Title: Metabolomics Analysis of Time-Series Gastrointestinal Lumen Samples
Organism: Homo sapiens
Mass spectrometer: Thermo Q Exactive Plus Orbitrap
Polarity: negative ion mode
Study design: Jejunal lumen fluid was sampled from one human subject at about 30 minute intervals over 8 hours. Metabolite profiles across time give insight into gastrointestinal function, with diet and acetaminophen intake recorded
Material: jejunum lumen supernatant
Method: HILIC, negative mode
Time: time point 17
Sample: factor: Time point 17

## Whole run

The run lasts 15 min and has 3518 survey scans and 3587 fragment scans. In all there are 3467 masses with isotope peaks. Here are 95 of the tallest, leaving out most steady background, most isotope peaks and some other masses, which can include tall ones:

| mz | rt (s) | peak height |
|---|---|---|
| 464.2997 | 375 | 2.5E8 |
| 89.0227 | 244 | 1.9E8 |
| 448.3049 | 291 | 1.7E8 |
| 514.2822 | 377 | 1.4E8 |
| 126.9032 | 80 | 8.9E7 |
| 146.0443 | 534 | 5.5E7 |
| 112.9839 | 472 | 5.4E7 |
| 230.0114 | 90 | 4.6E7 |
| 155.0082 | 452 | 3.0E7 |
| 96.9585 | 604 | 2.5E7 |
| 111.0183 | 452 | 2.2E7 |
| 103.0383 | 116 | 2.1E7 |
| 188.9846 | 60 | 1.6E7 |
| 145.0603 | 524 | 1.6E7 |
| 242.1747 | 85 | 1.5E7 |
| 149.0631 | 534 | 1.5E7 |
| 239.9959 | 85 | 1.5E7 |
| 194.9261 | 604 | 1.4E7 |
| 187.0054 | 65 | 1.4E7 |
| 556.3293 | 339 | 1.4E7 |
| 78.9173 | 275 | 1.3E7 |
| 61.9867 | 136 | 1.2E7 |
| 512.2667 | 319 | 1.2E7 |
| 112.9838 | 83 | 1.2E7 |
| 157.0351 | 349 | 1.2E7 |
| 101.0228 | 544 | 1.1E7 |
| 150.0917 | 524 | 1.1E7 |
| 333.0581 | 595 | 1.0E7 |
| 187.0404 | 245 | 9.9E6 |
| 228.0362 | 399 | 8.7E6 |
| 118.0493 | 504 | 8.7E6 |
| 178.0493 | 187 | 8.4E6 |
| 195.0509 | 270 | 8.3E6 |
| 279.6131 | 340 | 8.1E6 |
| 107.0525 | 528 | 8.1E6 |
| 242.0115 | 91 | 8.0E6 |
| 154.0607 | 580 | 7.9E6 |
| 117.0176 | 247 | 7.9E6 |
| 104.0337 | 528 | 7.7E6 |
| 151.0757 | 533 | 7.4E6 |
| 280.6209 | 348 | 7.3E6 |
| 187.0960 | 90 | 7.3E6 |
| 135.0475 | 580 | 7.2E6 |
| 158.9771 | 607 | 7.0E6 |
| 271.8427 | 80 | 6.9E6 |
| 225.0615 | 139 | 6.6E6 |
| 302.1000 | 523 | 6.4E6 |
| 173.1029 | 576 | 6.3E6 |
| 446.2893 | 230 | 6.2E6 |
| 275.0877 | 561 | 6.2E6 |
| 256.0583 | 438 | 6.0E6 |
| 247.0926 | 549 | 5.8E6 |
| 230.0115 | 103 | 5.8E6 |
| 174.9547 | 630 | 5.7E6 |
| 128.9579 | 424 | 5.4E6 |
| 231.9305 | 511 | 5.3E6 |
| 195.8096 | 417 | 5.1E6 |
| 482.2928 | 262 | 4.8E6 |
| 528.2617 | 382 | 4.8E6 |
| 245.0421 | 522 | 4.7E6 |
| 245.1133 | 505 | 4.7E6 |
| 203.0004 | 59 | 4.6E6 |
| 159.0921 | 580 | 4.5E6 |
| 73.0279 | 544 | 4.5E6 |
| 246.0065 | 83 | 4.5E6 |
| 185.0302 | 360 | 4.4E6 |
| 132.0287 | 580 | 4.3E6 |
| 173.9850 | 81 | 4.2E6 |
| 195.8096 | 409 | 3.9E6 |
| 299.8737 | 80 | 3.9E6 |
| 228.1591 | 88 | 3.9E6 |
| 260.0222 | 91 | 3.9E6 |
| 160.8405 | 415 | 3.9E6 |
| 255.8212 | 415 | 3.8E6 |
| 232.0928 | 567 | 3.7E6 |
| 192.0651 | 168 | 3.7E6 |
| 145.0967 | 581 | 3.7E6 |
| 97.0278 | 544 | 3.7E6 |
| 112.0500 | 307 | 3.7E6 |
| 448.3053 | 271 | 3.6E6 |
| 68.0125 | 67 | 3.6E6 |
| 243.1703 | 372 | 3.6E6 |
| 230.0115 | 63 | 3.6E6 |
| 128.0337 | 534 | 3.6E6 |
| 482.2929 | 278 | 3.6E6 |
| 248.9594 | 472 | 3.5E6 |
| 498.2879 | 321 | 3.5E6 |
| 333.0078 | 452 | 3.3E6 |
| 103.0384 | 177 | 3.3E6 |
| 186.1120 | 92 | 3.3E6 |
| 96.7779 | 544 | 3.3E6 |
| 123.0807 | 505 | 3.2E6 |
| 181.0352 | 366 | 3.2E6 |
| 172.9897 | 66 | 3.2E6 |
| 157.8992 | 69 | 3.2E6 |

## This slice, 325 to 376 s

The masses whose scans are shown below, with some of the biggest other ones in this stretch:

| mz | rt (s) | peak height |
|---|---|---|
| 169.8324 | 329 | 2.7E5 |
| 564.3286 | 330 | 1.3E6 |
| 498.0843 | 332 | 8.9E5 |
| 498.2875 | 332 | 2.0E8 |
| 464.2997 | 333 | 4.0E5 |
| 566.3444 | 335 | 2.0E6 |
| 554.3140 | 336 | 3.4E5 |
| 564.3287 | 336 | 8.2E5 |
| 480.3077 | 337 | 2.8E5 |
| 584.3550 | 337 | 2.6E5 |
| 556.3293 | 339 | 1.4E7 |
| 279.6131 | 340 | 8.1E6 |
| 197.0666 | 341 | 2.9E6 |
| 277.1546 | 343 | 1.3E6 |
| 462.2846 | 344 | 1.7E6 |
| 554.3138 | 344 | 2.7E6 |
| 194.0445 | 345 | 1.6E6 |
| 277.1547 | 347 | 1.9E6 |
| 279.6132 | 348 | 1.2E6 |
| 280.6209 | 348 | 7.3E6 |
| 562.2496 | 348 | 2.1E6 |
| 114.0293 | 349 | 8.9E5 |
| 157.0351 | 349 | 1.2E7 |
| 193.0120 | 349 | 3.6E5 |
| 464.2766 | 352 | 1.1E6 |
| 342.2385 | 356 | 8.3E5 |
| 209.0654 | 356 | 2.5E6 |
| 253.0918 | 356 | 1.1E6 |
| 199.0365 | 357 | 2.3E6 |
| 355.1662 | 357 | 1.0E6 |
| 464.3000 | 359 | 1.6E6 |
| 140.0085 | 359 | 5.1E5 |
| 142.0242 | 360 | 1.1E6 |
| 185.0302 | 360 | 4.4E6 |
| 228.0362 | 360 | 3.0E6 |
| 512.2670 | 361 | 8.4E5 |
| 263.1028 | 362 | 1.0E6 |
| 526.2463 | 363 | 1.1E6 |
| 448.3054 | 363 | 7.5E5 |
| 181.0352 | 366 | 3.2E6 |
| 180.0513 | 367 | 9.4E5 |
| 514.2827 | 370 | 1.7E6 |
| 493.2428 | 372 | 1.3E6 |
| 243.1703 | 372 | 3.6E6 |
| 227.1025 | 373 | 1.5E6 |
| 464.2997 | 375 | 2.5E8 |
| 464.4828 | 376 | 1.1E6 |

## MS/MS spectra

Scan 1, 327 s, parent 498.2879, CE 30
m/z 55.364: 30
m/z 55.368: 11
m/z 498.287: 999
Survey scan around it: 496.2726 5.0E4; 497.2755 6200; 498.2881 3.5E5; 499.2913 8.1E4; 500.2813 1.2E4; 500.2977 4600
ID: Tentative composition C26H44NO6S-. A better scan would help confirm this.

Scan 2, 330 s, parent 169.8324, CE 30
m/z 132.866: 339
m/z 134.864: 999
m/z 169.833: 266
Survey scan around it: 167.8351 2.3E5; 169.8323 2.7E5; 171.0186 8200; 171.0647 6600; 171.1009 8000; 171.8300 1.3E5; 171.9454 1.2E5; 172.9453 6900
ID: Reads as inorganic or metal-containing ion. A better scan would help confirm this.

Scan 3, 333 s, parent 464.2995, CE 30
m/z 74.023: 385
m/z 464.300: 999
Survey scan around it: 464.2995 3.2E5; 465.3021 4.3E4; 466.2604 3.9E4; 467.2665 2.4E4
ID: Likely glycocholic acid, CC(CCC(=O)NCC(=O)O)C1CCC2C3C(O)CC4CC(O)CCC4(C)C3CC(O)C12C or a close isomer (C26H43NO6, [M-H]-). Class: Steroids and steroid derivatives.

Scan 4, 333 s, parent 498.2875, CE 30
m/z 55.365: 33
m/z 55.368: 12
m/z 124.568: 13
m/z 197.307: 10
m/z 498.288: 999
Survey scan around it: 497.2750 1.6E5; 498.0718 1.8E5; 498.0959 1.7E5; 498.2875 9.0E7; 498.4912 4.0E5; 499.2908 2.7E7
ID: Tentative composition C26H44NO6S-. A better scan would help confirm this.

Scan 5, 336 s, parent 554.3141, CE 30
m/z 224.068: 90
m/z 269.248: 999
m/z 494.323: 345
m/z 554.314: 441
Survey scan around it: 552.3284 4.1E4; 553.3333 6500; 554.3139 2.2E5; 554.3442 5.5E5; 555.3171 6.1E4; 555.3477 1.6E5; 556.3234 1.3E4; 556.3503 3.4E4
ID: Candidate ion formulas, none certain: C29H50NO5P2-, score 0.27. The spectrum may be mixed.

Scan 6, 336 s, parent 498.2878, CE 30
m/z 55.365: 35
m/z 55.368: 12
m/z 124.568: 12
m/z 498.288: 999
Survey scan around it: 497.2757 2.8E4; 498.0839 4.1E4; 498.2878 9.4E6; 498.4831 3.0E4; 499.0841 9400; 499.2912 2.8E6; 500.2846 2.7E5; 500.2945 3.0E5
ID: Tentative composition C26H44NO6S-. A better scan would help confirm this.

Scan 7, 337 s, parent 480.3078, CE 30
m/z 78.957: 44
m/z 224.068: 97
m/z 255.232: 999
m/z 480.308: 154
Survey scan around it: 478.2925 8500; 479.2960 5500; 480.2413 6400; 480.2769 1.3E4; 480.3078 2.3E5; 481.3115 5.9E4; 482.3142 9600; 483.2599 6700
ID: Assigned product ions: 255.232 C16H31O2-, 78.957 O3P-. Likely formula C23H48NO7P ([M-H]-, ion C23H47NO7P-). Class: Glycerophospholipids.

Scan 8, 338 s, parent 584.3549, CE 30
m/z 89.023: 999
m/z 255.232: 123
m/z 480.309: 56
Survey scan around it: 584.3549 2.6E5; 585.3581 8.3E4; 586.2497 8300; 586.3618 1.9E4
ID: Candidate ion formulas, none certain: C27H55NO10P-, score 0.73; C34H50NO7-, score 0.09. Under C27H55NO10P-: peaks explained: 255.232 C16H31O2-, 89.023 C3H5O3-.

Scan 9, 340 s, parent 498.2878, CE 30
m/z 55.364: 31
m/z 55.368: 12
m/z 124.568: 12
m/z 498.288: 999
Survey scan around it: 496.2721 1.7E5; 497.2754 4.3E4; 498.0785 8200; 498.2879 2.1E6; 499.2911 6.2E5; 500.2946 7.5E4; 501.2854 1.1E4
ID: Tentative composition C23H46O9P-. The selected precursor is its M+1 isotope peak.

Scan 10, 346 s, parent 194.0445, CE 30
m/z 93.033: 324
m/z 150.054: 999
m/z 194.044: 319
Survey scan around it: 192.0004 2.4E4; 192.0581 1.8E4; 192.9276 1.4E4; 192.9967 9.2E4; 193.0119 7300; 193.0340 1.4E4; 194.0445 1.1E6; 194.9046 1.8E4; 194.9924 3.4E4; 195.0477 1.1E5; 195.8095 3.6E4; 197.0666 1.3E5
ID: Peaks explained: 150.054 C8H8NO2-, 93.033 C6H5O-. Likely formula C9H9NO4 ([M-H]-, ion C9H8NO4-).

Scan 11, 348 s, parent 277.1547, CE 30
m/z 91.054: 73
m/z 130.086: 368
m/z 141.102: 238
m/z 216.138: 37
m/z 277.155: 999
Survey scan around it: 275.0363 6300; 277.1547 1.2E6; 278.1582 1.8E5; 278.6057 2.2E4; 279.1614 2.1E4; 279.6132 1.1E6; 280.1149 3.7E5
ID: Peaks explained: 141.102 C7H13N2O-, 130.086 C6H12NO2-. Tentatively H-Phe-Leu-OH, CC(C)CC(NC(=O)C(N)Cc1ccccc1)C(=O)O or a related isomer (C15H22N2O3, [M-H]-). Class: Carboxylic acids and derivatives.
Chance of each structure for C15H22N2O3 [M-H]-: H-Phe-Leu-OH, CC(C)CC(NC(=O)C(N)Cc1ccccc1)C(=O)O 18% | Phenylalanylisoleucine, CCC(C)C(NC(=O)C(N)Cc1ccccc1)C(=O)O 12% | other 70%

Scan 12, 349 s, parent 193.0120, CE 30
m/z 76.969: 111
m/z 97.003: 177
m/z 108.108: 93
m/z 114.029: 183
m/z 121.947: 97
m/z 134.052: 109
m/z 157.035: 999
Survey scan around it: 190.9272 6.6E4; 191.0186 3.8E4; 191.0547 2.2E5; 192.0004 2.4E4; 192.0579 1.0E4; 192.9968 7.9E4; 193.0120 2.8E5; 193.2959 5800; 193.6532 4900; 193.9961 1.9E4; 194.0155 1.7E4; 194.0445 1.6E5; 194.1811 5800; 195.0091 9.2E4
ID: Tentatively Allantoin, NC(=O)NC1N=C(O)N=C1O or a related isomer (C4H6N4O3, [M+Cl]-). Another ion of the same compound would help confirm this.

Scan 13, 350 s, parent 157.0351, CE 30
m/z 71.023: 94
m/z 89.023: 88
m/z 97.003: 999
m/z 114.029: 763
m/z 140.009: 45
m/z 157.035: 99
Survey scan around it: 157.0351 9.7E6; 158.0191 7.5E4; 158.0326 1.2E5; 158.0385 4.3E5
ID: Elutes with scan 12, and the two masses fit one molecule, C4H6N4O3, as [M+Cl]- there and [M-H]- here. Fragments: 114.029 C3H4N3O2-, 97.003 C3HN2O2-, 71.023 C2H3N2O-. C4H6N4O3, seen as [M-H]-. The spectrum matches Allantoin, NC(=O)NC1NC(=O)NC1=O (MSI level 2). The spectrum does not separate it from allantonin (NC(=O)Nc1[nH]c(=O)[nH]c1O).

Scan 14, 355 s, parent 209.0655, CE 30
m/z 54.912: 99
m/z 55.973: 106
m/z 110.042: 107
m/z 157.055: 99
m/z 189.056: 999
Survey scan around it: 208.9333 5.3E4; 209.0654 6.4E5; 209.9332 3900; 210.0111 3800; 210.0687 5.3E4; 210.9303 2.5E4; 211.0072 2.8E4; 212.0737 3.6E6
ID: Composition C7H13O7-; not identified further. A better scan would help confirm this. Some main peaks are unassigned, so the spectrum may be mixed.

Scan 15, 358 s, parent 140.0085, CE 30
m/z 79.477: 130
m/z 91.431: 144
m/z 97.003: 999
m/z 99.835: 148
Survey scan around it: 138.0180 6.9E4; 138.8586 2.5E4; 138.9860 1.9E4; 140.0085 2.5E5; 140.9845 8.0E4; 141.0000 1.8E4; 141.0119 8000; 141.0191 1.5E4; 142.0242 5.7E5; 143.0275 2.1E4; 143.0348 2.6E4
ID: Likely formula C4H3N3O3 ([M-H]-, ion C4H2N3O3-). A better scan would help confirm this.

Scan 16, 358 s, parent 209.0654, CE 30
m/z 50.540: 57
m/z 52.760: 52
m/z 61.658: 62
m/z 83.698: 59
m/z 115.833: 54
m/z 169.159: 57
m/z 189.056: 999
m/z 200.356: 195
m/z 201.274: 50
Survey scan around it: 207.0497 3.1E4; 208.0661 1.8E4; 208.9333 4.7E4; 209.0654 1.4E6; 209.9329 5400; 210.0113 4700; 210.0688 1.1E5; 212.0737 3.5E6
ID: Composition C7H13O7-; not identified further. A better scan would help confirm this. Some main peaks are unassigned, so the spectrum may be mixed.

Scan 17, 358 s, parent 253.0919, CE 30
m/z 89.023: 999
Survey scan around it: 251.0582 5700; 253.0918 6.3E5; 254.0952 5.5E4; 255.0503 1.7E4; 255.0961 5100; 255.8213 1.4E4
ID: Likely formula C9H18O8 ([M-H]-, ion C9H17O8-). A better scan would help confirm this.
Chance of each structure: 2-(alpha-galactosyl)glycerol, OCC(CO)OC1OC(CO)C(O)C(O)C1O as [M-H]- 28% | 1,4,5,6,7,8,9-heptahydroxynonan-2-one, O=C(CO)CC(O)C(O)C(O)C(O)C(O)CO as [M-H]- 3% | 4,5,6-trihydroxy-2,3-dimethoxyhexanal, COC(C=O)C(OC)C(O)C(O)CO as [M+HCOO]- 3% | other 66%

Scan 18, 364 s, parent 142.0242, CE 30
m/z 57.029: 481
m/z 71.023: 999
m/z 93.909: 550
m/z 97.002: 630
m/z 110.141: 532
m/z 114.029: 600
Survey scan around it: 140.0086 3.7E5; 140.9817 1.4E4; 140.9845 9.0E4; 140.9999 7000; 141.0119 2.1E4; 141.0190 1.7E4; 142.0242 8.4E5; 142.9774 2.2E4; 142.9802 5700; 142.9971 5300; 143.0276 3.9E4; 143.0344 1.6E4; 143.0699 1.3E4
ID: Tentative composition C4H4N3O3-. A better scan would help confirm this.

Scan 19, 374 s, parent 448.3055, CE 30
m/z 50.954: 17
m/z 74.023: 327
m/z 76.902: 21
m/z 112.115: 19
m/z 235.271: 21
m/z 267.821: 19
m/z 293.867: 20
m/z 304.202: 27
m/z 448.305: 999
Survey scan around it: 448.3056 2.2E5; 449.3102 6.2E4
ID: Composition C26H42NO5-; not identified further. Class: Steroids and steroid derivatives.

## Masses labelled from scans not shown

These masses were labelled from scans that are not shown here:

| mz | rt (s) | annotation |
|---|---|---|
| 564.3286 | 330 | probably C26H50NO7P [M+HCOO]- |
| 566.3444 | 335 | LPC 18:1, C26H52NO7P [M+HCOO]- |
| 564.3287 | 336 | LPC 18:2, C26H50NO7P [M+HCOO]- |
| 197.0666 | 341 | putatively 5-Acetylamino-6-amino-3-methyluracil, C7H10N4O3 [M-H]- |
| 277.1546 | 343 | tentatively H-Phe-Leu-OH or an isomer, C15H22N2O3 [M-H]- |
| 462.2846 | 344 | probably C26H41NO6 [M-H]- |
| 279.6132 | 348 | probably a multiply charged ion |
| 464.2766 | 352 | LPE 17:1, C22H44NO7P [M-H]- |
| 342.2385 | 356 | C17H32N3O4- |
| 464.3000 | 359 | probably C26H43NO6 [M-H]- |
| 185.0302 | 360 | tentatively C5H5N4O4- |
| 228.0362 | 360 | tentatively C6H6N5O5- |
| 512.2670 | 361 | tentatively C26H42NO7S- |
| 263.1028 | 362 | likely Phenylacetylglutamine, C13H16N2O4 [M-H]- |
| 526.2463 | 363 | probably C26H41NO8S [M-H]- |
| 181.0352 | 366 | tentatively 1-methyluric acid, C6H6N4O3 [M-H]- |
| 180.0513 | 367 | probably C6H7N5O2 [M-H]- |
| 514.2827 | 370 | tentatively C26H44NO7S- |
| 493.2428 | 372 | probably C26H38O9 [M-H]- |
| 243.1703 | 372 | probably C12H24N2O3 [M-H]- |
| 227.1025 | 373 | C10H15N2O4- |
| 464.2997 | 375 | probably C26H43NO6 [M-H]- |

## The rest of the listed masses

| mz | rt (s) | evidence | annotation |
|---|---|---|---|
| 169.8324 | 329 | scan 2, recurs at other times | probably an inorganic or metal-containing ion (perhaps background, or a peak's tail) |
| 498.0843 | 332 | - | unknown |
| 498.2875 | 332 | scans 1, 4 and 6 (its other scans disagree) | tentatively C26H44NO6S- |
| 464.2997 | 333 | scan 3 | likely glycocholic acid or an isomer, C26H43NO6 [M-H]- |
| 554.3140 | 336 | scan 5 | unknown |
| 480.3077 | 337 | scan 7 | probably C23H48NO7P [M-H]- |
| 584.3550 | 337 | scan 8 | unknown |
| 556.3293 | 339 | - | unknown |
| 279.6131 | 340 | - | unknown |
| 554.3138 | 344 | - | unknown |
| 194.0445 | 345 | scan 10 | probably C9H9NO4 [M-H]- |
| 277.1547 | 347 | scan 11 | tentatively H-Phe-Leu-OH or an isomer, C15H22N2O3 [M-H]- |
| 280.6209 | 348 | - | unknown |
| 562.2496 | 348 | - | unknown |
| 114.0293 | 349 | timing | probably an in-source fragment of the molecule that gives 157.0351 (putatively Allantoin or an isomer) |
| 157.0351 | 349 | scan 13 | putatively Allantoin or an isomer, C4H6N4O3 [M-H]- |
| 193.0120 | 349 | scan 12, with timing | probably [M+Cl]- of the molecule that gives 157.0351 (putatively Allantoin or an isomer) |
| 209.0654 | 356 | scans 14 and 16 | probably C7H13O7- (the spectrum may be mixed) |
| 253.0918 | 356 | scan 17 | probably C9H18O8 [M-H]- |
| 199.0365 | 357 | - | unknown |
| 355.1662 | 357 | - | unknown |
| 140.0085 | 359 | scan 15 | probably C4H3N3O3 [M-H]- |
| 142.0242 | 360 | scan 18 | tentatively C4H4N3O3- |
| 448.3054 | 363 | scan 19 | C26H42NO5- |
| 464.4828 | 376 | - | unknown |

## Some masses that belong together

- At 349 s, 3 masses probably come from one molecule, putatively Allantoin or an isomer (C4H6N4O3): 157.0351 [M-H]-, 193.0120 [M+Cl]- and 114.0293 fragment.